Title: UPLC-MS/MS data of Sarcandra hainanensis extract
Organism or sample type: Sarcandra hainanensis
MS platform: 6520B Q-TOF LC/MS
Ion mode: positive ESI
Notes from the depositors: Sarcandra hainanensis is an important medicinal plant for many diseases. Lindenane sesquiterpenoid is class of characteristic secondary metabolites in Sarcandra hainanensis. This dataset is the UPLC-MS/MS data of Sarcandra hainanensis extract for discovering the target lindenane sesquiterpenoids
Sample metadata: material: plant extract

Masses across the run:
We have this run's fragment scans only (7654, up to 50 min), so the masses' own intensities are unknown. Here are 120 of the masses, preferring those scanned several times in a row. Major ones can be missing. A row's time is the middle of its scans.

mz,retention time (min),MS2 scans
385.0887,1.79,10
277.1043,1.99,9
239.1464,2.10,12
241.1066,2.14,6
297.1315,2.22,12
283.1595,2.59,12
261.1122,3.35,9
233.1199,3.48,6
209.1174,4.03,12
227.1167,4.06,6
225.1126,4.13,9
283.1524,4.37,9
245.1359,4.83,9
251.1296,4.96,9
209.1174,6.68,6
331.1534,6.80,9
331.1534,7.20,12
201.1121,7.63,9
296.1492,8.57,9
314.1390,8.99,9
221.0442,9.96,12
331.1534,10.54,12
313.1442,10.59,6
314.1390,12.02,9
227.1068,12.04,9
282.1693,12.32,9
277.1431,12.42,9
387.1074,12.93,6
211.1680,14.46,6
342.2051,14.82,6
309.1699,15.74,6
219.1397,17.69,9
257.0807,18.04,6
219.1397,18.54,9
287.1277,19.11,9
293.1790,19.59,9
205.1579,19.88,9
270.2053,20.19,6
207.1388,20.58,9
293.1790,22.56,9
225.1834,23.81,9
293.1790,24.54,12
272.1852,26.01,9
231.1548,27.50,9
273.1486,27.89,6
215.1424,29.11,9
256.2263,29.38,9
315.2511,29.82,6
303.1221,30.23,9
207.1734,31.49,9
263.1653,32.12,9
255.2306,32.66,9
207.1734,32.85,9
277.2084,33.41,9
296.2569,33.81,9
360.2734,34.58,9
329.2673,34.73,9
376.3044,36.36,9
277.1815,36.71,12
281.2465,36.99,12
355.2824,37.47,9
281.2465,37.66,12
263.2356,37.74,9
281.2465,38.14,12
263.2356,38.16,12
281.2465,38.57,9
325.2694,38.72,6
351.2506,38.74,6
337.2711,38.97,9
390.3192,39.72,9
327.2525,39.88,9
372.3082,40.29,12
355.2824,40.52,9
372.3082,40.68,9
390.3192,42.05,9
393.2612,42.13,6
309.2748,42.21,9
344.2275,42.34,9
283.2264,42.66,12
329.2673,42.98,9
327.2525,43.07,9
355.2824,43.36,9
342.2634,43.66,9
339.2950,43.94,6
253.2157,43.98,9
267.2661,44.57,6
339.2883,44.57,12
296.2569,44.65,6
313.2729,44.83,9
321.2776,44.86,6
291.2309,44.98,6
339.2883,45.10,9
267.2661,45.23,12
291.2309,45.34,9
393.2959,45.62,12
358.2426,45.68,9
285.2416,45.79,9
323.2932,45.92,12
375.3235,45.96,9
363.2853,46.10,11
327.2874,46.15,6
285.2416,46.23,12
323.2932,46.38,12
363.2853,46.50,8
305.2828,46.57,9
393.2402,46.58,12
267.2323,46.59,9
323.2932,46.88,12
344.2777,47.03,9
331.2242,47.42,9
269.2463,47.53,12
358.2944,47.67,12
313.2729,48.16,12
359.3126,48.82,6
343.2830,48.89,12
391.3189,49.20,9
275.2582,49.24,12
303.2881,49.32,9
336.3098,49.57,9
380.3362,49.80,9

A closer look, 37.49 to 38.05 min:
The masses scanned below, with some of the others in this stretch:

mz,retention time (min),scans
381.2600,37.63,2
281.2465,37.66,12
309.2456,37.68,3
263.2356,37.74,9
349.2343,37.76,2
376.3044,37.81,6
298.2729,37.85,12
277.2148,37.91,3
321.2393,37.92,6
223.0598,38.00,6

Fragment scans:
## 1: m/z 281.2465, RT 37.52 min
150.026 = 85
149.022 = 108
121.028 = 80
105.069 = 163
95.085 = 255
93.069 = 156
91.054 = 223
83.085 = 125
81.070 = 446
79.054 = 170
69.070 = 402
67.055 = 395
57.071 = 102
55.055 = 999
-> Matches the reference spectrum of FA 18:2: C18H32O2, ion [M+H]+. Ambiguous: Chaulmoogric Acid fits too.
Peaks:
m/z 55.055 C4H7+
m/z 57.071 C4H9+
m/z 67.055 C5H7+
m/z 69.070 C5H9+
m/z 79.054 C6H7+
m/z 81.070 C6H9+
m/z 83.085 C6H11+
m/z 91.054 C7H7+
m/z 93.069 C7H9+
m/z 95.085 C7H11+
m/z 105.069 C8H9+

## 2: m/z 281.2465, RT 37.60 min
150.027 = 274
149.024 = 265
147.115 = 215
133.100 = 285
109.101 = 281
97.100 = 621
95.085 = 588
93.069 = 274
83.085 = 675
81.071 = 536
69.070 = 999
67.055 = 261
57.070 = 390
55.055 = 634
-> The ion is C18H33O2+.
Peaks:
m/z 55.055 C4H7+
m/z 57.070 C4H9+
m/z 67.055 C5H7+
m/z 69.070 C5H9+
m/z 81.071 C6H9+
m/z 83.085 C6H11+
m/z 93.069 C7H9+
m/z 95.085 C7H11+
m/z 97.100 C7H13+
m/z 109.101 C8H13+
m/z 147.115 C11H15+

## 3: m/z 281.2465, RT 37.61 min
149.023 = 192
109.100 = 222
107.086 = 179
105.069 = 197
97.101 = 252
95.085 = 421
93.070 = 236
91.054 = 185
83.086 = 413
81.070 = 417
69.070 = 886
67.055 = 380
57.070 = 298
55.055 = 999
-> FA 18:2, C18H32O2, [M+H]+ (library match). Double-bond position and branching are not determined.
Peaks:
m/z 55.055 C4H7+
m/z 57.070 C4H9+
m/z 67.055 C5H7+
m/z 69.070 C5H9+
m/z 81.070 C6H9+
m/z 83.086 C6H11+
m/z 91.054 C7H7+
m/z 93.070 C7H9+
m/z 95.085 C7H11+
m/z 97.101 C7H13+
m/z 105.069 C8H9+
m/z 107.086 C8H11+
m/z 109.100 C8H13+

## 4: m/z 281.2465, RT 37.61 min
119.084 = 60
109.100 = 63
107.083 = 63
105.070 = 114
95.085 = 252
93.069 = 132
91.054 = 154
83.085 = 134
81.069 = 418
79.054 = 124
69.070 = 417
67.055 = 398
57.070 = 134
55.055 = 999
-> [M+H]+ of C18H32O2. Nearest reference: FA 18:2; the fit is partial. Ambiguous: Chaulmoogric Acid fits too.
Peaks:
m/z 55.055 C4H7+
m/z 57.070 C4H9+
m/z 67.055 C5H7+
m/z 69.070 C5H9+
m/z 79.054 C6H7+
m/z 81.069 C6H9+
m/z 83.085 C6H11+
m/z 91.054 C7H7+
m/z 93.069 C7H9+
m/z 95.085 C7H11+
m/z 105.070 C8H9+
m/z 109.100 C8H13+
m/z 119.084 C9H11+

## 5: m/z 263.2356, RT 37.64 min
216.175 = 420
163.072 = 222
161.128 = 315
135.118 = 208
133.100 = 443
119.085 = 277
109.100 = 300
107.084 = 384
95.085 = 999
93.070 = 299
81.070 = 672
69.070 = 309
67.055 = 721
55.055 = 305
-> Elutes with scan 1, and together they fit one molecule, C18H32O2, as [M+H]+ there and [M+H-H2O]+ here. So this ion is probably C18H31O+.
Peaks:
m/z 55.055 C4H7+
m/z 67.055 C5H7+
m/z 69.070 C5H9+
m/z 81.070 C6H9+
m/z 93.070 C7H9+
m/z 95.085 C7H11+
m/z 107.084 C8H11+
m/z 109.100 C8H13+
m/z 119.085 C9H11+
m/z 135.118 C10H15+

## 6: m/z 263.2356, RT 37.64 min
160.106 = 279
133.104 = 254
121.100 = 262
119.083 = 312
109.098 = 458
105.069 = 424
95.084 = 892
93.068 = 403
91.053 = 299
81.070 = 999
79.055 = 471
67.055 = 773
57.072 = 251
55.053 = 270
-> Comes out with scan 1, and together they fit one molecule, C18H32O2, as [M+H]+ there and [M+H-H2O]+ here. The ion is then C18H31O+.
Peaks:
m/z 55.053 C4H7+
m/z 67.055 C5H7+
m/z 79.055 C6H7+
m/z 81.070 C6H9+
m/z 91.053 C7H7+
m/z 93.068 C7H9+
m/z 95.084 C7H11+
m/z 105.069 C8H9+
m/z 119.083 C9H11+

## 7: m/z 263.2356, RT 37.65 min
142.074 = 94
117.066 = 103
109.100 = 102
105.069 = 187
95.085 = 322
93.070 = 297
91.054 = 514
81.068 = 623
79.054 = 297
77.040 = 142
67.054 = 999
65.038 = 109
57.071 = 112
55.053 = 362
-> Elutes with scan 1, and the two masses fit one molecule, C18H32O2, as [M+H]+ there and [M+H-H2O]+ here. So this ion is probably C18H31O+.
Peaks:
m/z 55.053 C4H7+
m/z 57.071 C4H9+
m/z 65.038 C5H5+
m/z 67.054 C5H7+
m/z 77.040 C6H5+
m/z 79.054 C6H7+
m/z 81.068 C6H9+
m/z 91.054 C7H7+
m/z 93.070 C7H9+
m/z 95.085 C7H11+
m/z 105.069 C8H9+
m/z 109.100 C8H13+

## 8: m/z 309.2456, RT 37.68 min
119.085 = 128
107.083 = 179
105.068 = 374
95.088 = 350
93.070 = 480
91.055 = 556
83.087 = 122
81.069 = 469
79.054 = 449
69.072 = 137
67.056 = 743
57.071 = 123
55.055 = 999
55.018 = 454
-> By mass alone: 93.070 C7H9+, 83.087 C6H11+, 57.071 C4H9+, 55.055 C4H7+, 55.018 C3H3O+.

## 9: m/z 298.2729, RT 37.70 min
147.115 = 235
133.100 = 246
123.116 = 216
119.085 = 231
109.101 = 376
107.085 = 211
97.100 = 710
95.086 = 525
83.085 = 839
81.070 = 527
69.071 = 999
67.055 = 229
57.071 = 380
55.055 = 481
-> The ion is C18H36NO2+.
Peaks:
m/z 55.055 C4H7+
m/z 57.071 C4H9+
m/z 67.055 C5H7+
m/z 69.071 C5H9+
m/z 81.070 C6H9+
m/z 83.085 C6H11+
m/z 95.086 C7H11+
m/z 97.100 C7H13+
m/z 107.085 C8H11+
m/z 109.101 C8H13+
m/z 119.085 C9H11+
m/z 123.116 C9H15+
m/z 147.115 C11H15+

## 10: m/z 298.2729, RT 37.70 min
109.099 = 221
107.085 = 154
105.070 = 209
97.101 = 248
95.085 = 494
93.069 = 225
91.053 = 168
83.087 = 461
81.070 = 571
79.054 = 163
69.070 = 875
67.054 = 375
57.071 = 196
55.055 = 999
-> The ion is C18H36NO2+.
Peaks:
m/z 55.055 C4H7+
m/z 57.071 C4H9+
m/z 67.054 C5H7+
m/z 69.070 C5H9+
m/z 79.054 C6H7+
m/z 81.070 C6H9+
m/z 83.087 C6H11+
m/z 91.053 C7H7+
m/z 93.069 C7H9+
m/z 95.085 C7H11+
m/z 97.101 C7H13+
m/z 105.070 C8H9+
m/z 107.085 C8H11+
m/z 109.099 C8H13+

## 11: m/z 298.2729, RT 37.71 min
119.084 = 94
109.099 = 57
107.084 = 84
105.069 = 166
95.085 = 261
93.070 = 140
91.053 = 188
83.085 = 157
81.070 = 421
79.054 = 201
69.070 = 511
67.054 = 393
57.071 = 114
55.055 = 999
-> The ion is C18H36NO2+.
Peaks:
m/z 55.055 C4H7+
m/z 57.071 C4H9+
m/z 67.054 C5H7+
m/z 69.070 C5H9+
m/z 79.054 C6H7+
m/z 81.070 C6H9+
m/z 83.085 C6H11+
m/z 91.053 C7H7+
m/z 93.070 C7H9+
m/z 95.085 C7H11+
m/z 105.069 C8H9+
m/z 107.084 C8H11+
m/z 109.099 C8H13+
m/z 119.084 C9H11+

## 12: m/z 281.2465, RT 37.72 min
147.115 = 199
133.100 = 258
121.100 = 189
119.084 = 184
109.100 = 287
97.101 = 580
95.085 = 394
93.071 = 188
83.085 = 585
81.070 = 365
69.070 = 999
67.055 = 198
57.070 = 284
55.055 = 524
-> The ion is C18H33O2+. Likely class: Fatty Acyls.
Peaks:
m/z 55.055 C4H7+
m/z 57.070 C4H9+
m/z 67.055 C5H7+
m/z 69.070 C5H9+
m/z 81.070 C6H9+
m/z 83.085 C6H11+
m/z 93.071 C7H9+
m/z 95.085 C7H11+
m/z 97.101 C7H13+
m/z 109.100 C8H13+
m/z 119.084 C9H11+
m/z 147.115 C11H15+

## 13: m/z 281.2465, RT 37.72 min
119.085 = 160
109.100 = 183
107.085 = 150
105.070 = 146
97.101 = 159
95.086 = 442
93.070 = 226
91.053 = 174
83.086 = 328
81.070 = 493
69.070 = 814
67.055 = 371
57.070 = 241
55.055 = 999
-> Lipid FA 18:2 (C18H32O2, [M+H]+), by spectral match.
Peaks:
m/z 55.055 C4H7+
m/z 57.070 C4H9+
m/z 67.055 C5H7+
m/z 69.070 C5H9+
m/z 81.070 C6H9+
m/z 83.086 C6H11+
m/z 91.053 C7H7+
m/z 93.070 C7H9+
m/z 95.086 C7H11+
m/z 97.101 C7H13+
m/z 105.070 C8H9+
m/z 107.085 C8H11+
m/z 109.100 C8H13+
m/z 119.085 C9H11+

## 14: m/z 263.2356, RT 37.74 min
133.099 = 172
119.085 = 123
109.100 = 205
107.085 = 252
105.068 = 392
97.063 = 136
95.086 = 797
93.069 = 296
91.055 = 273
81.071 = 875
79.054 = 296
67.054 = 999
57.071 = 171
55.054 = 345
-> This mass peaks at the same time as that of scan 1, and together they fit one molecule, C18H32O2, as [M+H]+ there and [M+H-H2O]+ here. So this ion is probably C18H31O+.
Peaks:
m/z 55.054 C4H7+
m/z 67.054 C5H7+
m/z 79.054 C6H7+
m/z 91.055 C7H7+
m/z 93.069 C7H9+
m/z 95.086 C7H11+
m/z 97.063 C6H9O+
m/z 107.085 C8H11+
m/z 109.100 C8H13+
m/z 119.085 C9H11+

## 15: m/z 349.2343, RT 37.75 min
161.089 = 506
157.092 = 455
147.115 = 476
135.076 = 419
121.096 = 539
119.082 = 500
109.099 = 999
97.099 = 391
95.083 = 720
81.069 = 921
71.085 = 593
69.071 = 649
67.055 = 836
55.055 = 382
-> Tentative composition C19H34NaO4+. This ion alone may not settle the call.
Peaks:
m/z 55.055 C4H7+
m/z 67.055 C5H7+
m/z 69.071 C5H9+
m/z 71.085 C5H11+
m/z 81.069 C6H9+
m/z 135.076 C7H12NaO+

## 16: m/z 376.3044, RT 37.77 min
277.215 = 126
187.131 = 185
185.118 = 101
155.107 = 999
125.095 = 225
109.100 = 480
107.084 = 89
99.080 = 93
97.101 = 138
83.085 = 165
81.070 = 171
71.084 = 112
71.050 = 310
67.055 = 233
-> C20H42NO5+; most likely C20H38O5 as [M+NH4]+. No structure assigned. Likely class: Fatty Acyls.
Candidates for C20H38O5 [M+NH4]+, with the chance of each:
9,10-dimethoxy-13-hydroxy-11-octadecenoic acid, CCCCCC(O)C=CC(OC)C(CCCCCCCC(=O)O)OC, p=0.07
11,13-dimethoxy-12-hydroxy-9-octadecenoic acid, CCCCCC(OC)C(O)C(C=CCCCCCCCC(=O)O)OC, p=0.05
13-ethoxy-9,10-dihydroxyoctadec-11-enoic acid, CCCCCC(C=CC(O)C(O)CCCCCCCC(=O)O)OCC, p=0.03
something else, p=0.85
Peaks:
m/z 67.055 C5H7+
m/z 71.050 C4H7O+
m/z 71.084 C5H11+
m/z 81.070 C6H9+
m/z 83.085 C6H11+
m/z 97.101 C7H13+
m/z 99.080 C6H11O+
m/z 107.084 C8H11+
m/z 109.100 C8H13+
m/z 125.095 C8H13O+
m/z 155.107 C9H15O2+
m/z 185.118 C10H17O3+
m/z 187.131 C10H19O3+
m/z 277.215 C18H29O2+

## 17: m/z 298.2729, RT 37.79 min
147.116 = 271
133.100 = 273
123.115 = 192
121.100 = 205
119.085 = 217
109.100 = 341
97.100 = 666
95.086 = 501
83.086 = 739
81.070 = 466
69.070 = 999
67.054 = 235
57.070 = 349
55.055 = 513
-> The ion is C18H36NO2+.
Peaks:
m/z 55.055 C4H7+
m/z 57.070 C4H9+
m/z 67.054 C5H7+
m/z 69.070 C5H9+
m/z 81.070 C6H9+
m/z 83.086 C6H11+
m/z 95.086 C7H11+
m/z 97.100 C7H13+
m/z 109.100 C8H13+
m/z 119.085 C9H11+
m/z 123.115 C9H15+
m/z 147.116 C11H15+

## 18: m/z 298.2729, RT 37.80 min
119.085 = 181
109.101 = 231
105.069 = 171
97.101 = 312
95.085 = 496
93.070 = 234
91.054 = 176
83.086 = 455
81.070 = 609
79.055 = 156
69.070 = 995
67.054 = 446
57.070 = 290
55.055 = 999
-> The ion is C18H36NO2+.
Peaks:
m/z 55.055 C4H7+
m/z 57.070 C4H9+
m/z 67.054 C5H7+
m/z 69.070 C5H9+
m/z 79.055 C6H7+
m/z 81.070 C6H9+
m/z 83.086 C6H11+
m/z 91.054 C7H7+
m/z 93.070 C7H9+
m/z 95.085 C7H11+
m/z 97.101 C7H13+
m/z 105.069 C8H9+
m/z 109.101 C8H13+
m/z 119.085 C9H11+

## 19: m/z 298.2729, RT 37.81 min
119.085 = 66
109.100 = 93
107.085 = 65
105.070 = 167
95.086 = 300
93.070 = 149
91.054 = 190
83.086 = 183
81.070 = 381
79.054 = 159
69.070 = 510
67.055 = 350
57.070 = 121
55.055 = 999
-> The ion is C18H36NO2+.
Peaks:
m/z 55.055 C4H7+
m/z 57.070 C4H9+
m/z 67.055 C5H7+
m/z 69.070 C5H9+
m/z 79.054 C6H7+
m/z 81.070 C6H9+
m/z 83.086 C6H11+
m/z 91.054 C7H7+
m/z 93.070 C7H9+
m/z 95.086 C7H11+
m/z 105.070 C8H9+
m/z 107.085 C8H11+
m/z 109.100 C8H13+
m/z 119.085 C9H11+

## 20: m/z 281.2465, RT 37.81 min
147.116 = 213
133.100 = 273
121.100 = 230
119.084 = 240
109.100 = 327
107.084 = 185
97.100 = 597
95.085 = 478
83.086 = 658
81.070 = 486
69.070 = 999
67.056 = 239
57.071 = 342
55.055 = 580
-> The ion is C18H33O2+.
Peaks:
m/z 55.055 C4H7+
m/z 57.071 C4H9+
m/z 69.070 C5H9+
m/z 81.070 C6H9+
m/z 83.086 C6H11+
m/z 95.085 C7H11+
m/z 97.100 C7H13+
m/z 107.084 C8H11+
m/z 109.100 C8H13+
m/z 119.084 C9H11+
m/z 147.116 C11H15+

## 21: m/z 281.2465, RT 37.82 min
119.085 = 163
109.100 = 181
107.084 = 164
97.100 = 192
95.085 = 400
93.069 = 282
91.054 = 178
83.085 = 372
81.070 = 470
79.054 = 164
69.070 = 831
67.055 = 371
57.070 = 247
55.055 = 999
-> FA 18:2, C18H32O2, [M+H]+ (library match).
Peaks:
m/z 55.055 C4H7+
m/z 57.070 C4H9+
m/z 67.055 C5H7+
m/z 69.070 C5H9+
m/z 79.054 C6H7+
m/z 81.070 C6H9+
m/z 83.085 C6H11+
m/z 91.054 C7H7+
m/z 93.069 C7H9+
m/z 95.085 C7H11+
m/z 97.100 C7H13+
m/z 107.084 C8H11+
m/z 109.100 C8H13+
m/z 119.085 C9H11+

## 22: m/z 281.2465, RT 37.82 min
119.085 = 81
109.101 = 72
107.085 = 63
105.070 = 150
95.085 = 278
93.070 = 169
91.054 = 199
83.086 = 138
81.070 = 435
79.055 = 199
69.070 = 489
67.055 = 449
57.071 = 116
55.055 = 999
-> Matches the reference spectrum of FA 18:2: C18H32O2, ion [M+H]+. The spectrum does not separate it from Chaulmoogric Acid.
Peaks:
m/z 55.055 C4H7+
m/z 57.071 C4H9+
m/z 67.055 C5H7+
m/z 69.070 C5H9+
m/z 79.055 C6H7+
m/z 81.070 C6H9+
m/z 83.086 C6H11+
m/z 91.054 C7H7+
m/z 93.070 C7H9+
m/z 95.085 C7H11+
m/z 105.070 C8H9+
m/z 107.085 C8H11+
m/z 109.101 C8H13+
m/z 119.085 C9H11+

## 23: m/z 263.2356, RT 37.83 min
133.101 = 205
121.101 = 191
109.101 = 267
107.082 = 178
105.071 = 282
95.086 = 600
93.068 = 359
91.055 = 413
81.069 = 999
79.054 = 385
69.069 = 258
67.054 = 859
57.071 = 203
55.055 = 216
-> This mass peaks at the same time as that of scan 1, and the two masses fit one molecule, C18H32O2, as [M+H]+ there and [M+H-H2O]+ here. The ion is then C18H31O+.
Peaks:
m/z 55.055 C4H7+
m/z 57.071 C4H9+
m/z 67.054 C5H7+
m/z 69.069 C5H9+
m/z 79.054 C6H7+
m/z 81.069 C6H9+
m/z 91.055 C7H7+
m/z 93.068 C7H9+
m/z 95.086 C7H11+
m/z 105.071 C8H9+
m/z 109.101 C8H13+

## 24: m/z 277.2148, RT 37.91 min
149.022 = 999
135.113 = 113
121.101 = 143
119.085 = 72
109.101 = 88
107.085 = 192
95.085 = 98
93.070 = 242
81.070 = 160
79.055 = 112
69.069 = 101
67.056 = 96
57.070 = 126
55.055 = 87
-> The ion is C18H29O2+. Much of the strong signal is not assigned to this ion.

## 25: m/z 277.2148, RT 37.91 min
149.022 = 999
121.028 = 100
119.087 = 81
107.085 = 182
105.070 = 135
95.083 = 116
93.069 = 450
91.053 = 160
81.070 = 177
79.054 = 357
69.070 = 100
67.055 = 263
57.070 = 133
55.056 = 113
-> The ion is C18H29O2+.
Peaks:
m/z 57.070 C4H9+
m/z 67.055 C5H7+
m/z 69.070 C5H9+
m/z 79.054 C6H7+
m/z 81.070 C6H9+
m/z 91.053 C7H7+
m/z 93.069 C7H9+
m/z 105.070 C8H9+
m/z 107.085 C8H11+
m/z 121.028 C7H5O2+

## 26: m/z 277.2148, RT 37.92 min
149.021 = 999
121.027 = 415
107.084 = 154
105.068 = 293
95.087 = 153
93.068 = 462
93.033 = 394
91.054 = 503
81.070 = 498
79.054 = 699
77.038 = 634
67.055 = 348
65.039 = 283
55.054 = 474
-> The ion is C18H29O2+.
Peaks:
m/z 55.054 C4H7+
m/z 65.039 C5H5+
m/z 67.055 C5H7+
m/z 77.038 C6H5+
m/z 79.054 C6H7+
m/z 81.070 C6H9+
m/z 91.054 C7H7+
m/z 93.033 C6H5O+
m/z 105.068 C8H9+
m/z 107.084 C8H11+
m/z 121.027 C7H5O2+

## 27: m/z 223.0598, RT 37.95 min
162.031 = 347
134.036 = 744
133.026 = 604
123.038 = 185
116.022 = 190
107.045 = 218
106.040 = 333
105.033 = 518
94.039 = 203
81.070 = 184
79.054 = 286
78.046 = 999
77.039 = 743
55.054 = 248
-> [M+H]+ of C11H10O5; probably Isofraxidin, COc1cc2ccc(=O)oc2c(OC)c1O or a near isomer. Likely class: Coumarins and derivatives.
Candidates for C11H10O5 [M+H]+, with the chance of each:
Isofraxidin, COc1cc2ccc(=O)oc2c(OC)c1O, p=0.08
Fraxidin, COc1cc2ccc(=O)oc2c(O)c1OC, p=0.08
something else, p=0.84
Peaks:
m/z 55.054 C4H7+
m/z 77.039 C6H5+
m/z 79.054 C6H7+
m/z 105.033 C7H5O+

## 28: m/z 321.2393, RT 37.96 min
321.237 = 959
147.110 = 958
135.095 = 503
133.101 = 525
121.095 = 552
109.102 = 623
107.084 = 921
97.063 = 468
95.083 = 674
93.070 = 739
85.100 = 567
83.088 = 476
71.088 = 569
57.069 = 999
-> By mass alone: 109.102 C8H13+, 93.070 C7H9+, 85.100 C6H13+, 57.069 C4H9+.

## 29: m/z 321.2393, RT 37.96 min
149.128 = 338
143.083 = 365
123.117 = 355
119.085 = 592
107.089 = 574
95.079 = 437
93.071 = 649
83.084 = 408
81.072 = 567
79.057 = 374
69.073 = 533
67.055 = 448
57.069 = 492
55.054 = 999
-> C20H33O3+; most likely C20H32O3 as [M+H]+. No structure assigned. Much of the strong signal is not assigned to this ion.

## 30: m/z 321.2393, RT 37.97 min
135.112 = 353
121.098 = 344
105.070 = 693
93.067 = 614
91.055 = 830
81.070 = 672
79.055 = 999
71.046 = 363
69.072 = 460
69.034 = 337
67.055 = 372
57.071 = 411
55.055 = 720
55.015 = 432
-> The ion is C20H33O3+.

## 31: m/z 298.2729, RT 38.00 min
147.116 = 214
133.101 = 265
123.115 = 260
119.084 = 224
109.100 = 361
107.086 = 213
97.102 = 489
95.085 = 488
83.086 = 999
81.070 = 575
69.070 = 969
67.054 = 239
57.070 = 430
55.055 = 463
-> The ion is C18H36NO2+.
Peaks:
m/z 55.055 C4H7+
m/z 57.070 C4H9+
m/z 67.054 C5H7+
m/z 69.070 C5H9+
m/z 81.070 C6H9+
m/z 83.086 C6H11+
m/z 95.085 C7H11+
m/z 97.102 C7H13+
m/z 107.086 C8H11+
m/z 109.100 C8H13+
m/z 119.084 C9H11+
m/z 123.115 C9H15+
m/z 147.116 C11H15+

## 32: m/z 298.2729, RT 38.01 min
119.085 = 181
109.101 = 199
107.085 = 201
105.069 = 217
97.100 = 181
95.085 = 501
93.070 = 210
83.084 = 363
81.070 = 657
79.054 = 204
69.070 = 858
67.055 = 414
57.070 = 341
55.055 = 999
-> The ion is C18H36NO2+.
Peaks:
m/z 55.055 C4H7+
m/z 57.070 C4H9+
m/z 67.055 C5H7+
m/z 69.070 C5H9+
m/z 79.054 C6H7+
m/z 81.070 C6H9+
m/z 83.084 C6H11+
m/z 93.070 C7H9+
m/z 95.085 C7H11+
m/z 97.100 C7H13+
m/z 105.069 C8H9+
m/z 107.085 C8H11+
m/z 109.101 C8H13+
m/z 119.085 C9H11+

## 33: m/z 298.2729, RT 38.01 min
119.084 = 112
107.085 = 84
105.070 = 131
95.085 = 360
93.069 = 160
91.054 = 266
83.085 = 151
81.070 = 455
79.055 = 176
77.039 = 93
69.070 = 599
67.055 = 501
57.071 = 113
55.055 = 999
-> The ion is C18H36NO2+.
Peaks:
m/z 55.055 C4H7+
m/z 57.071 C4H9+
m/z 67.055 C5H7+
m/z 69.070 C5H9+
m/z 77.039 C6H5+
m/z 79.055 C6H7+
m/z 81.070 C6H9+
m/z 83.085 C6H11+
m/z 91.054 C7H7+
m/z 93.069 C7H9+
m/z 95.085 C7H11+
m/z 105.070 C8H9+
m/z 107.085 C8H11+
m/z 119.084 C9H11+

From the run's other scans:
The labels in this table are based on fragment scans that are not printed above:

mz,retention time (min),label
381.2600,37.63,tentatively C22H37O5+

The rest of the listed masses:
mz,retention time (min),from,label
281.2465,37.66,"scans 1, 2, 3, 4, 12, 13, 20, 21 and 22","putatively FA 18:2 or an isomer, C18H32O2 [M+H]+"
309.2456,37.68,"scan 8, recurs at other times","no label (perhaps background, or a peak's tail)"
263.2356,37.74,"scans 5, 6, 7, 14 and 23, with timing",probably [M+H-H2O]+ of the molecule that gives 281.2465 (putatively FA 18:2 or an isomer)
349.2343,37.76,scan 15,tentatively C19H34NaO4+
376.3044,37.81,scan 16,probably C20H38O5 [M+NH4]+
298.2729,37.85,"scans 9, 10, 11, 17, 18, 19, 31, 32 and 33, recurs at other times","C18H36NO2+ (perhaps background, or a peak's tail)"
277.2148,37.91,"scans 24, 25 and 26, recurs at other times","probably C18H29O2+ (the spectrum may be mixed) (perhaps background, or a peak's tail)"
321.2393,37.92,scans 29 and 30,probably C20H32O3 [M+H]+ (the spectrum may be mixed)
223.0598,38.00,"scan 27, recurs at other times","likely Isofraxidin or an isomer, C11H10O5 [M+H]+ (perhaps background, or a peak's tail)"

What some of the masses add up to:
- At 37.66 min, 2 masses probably come from one molecule, putatively FA 18:2 or an isomer (C18H32O2): 281.2465 [M+H]+ and 263.2356 [M+H-H2O]+.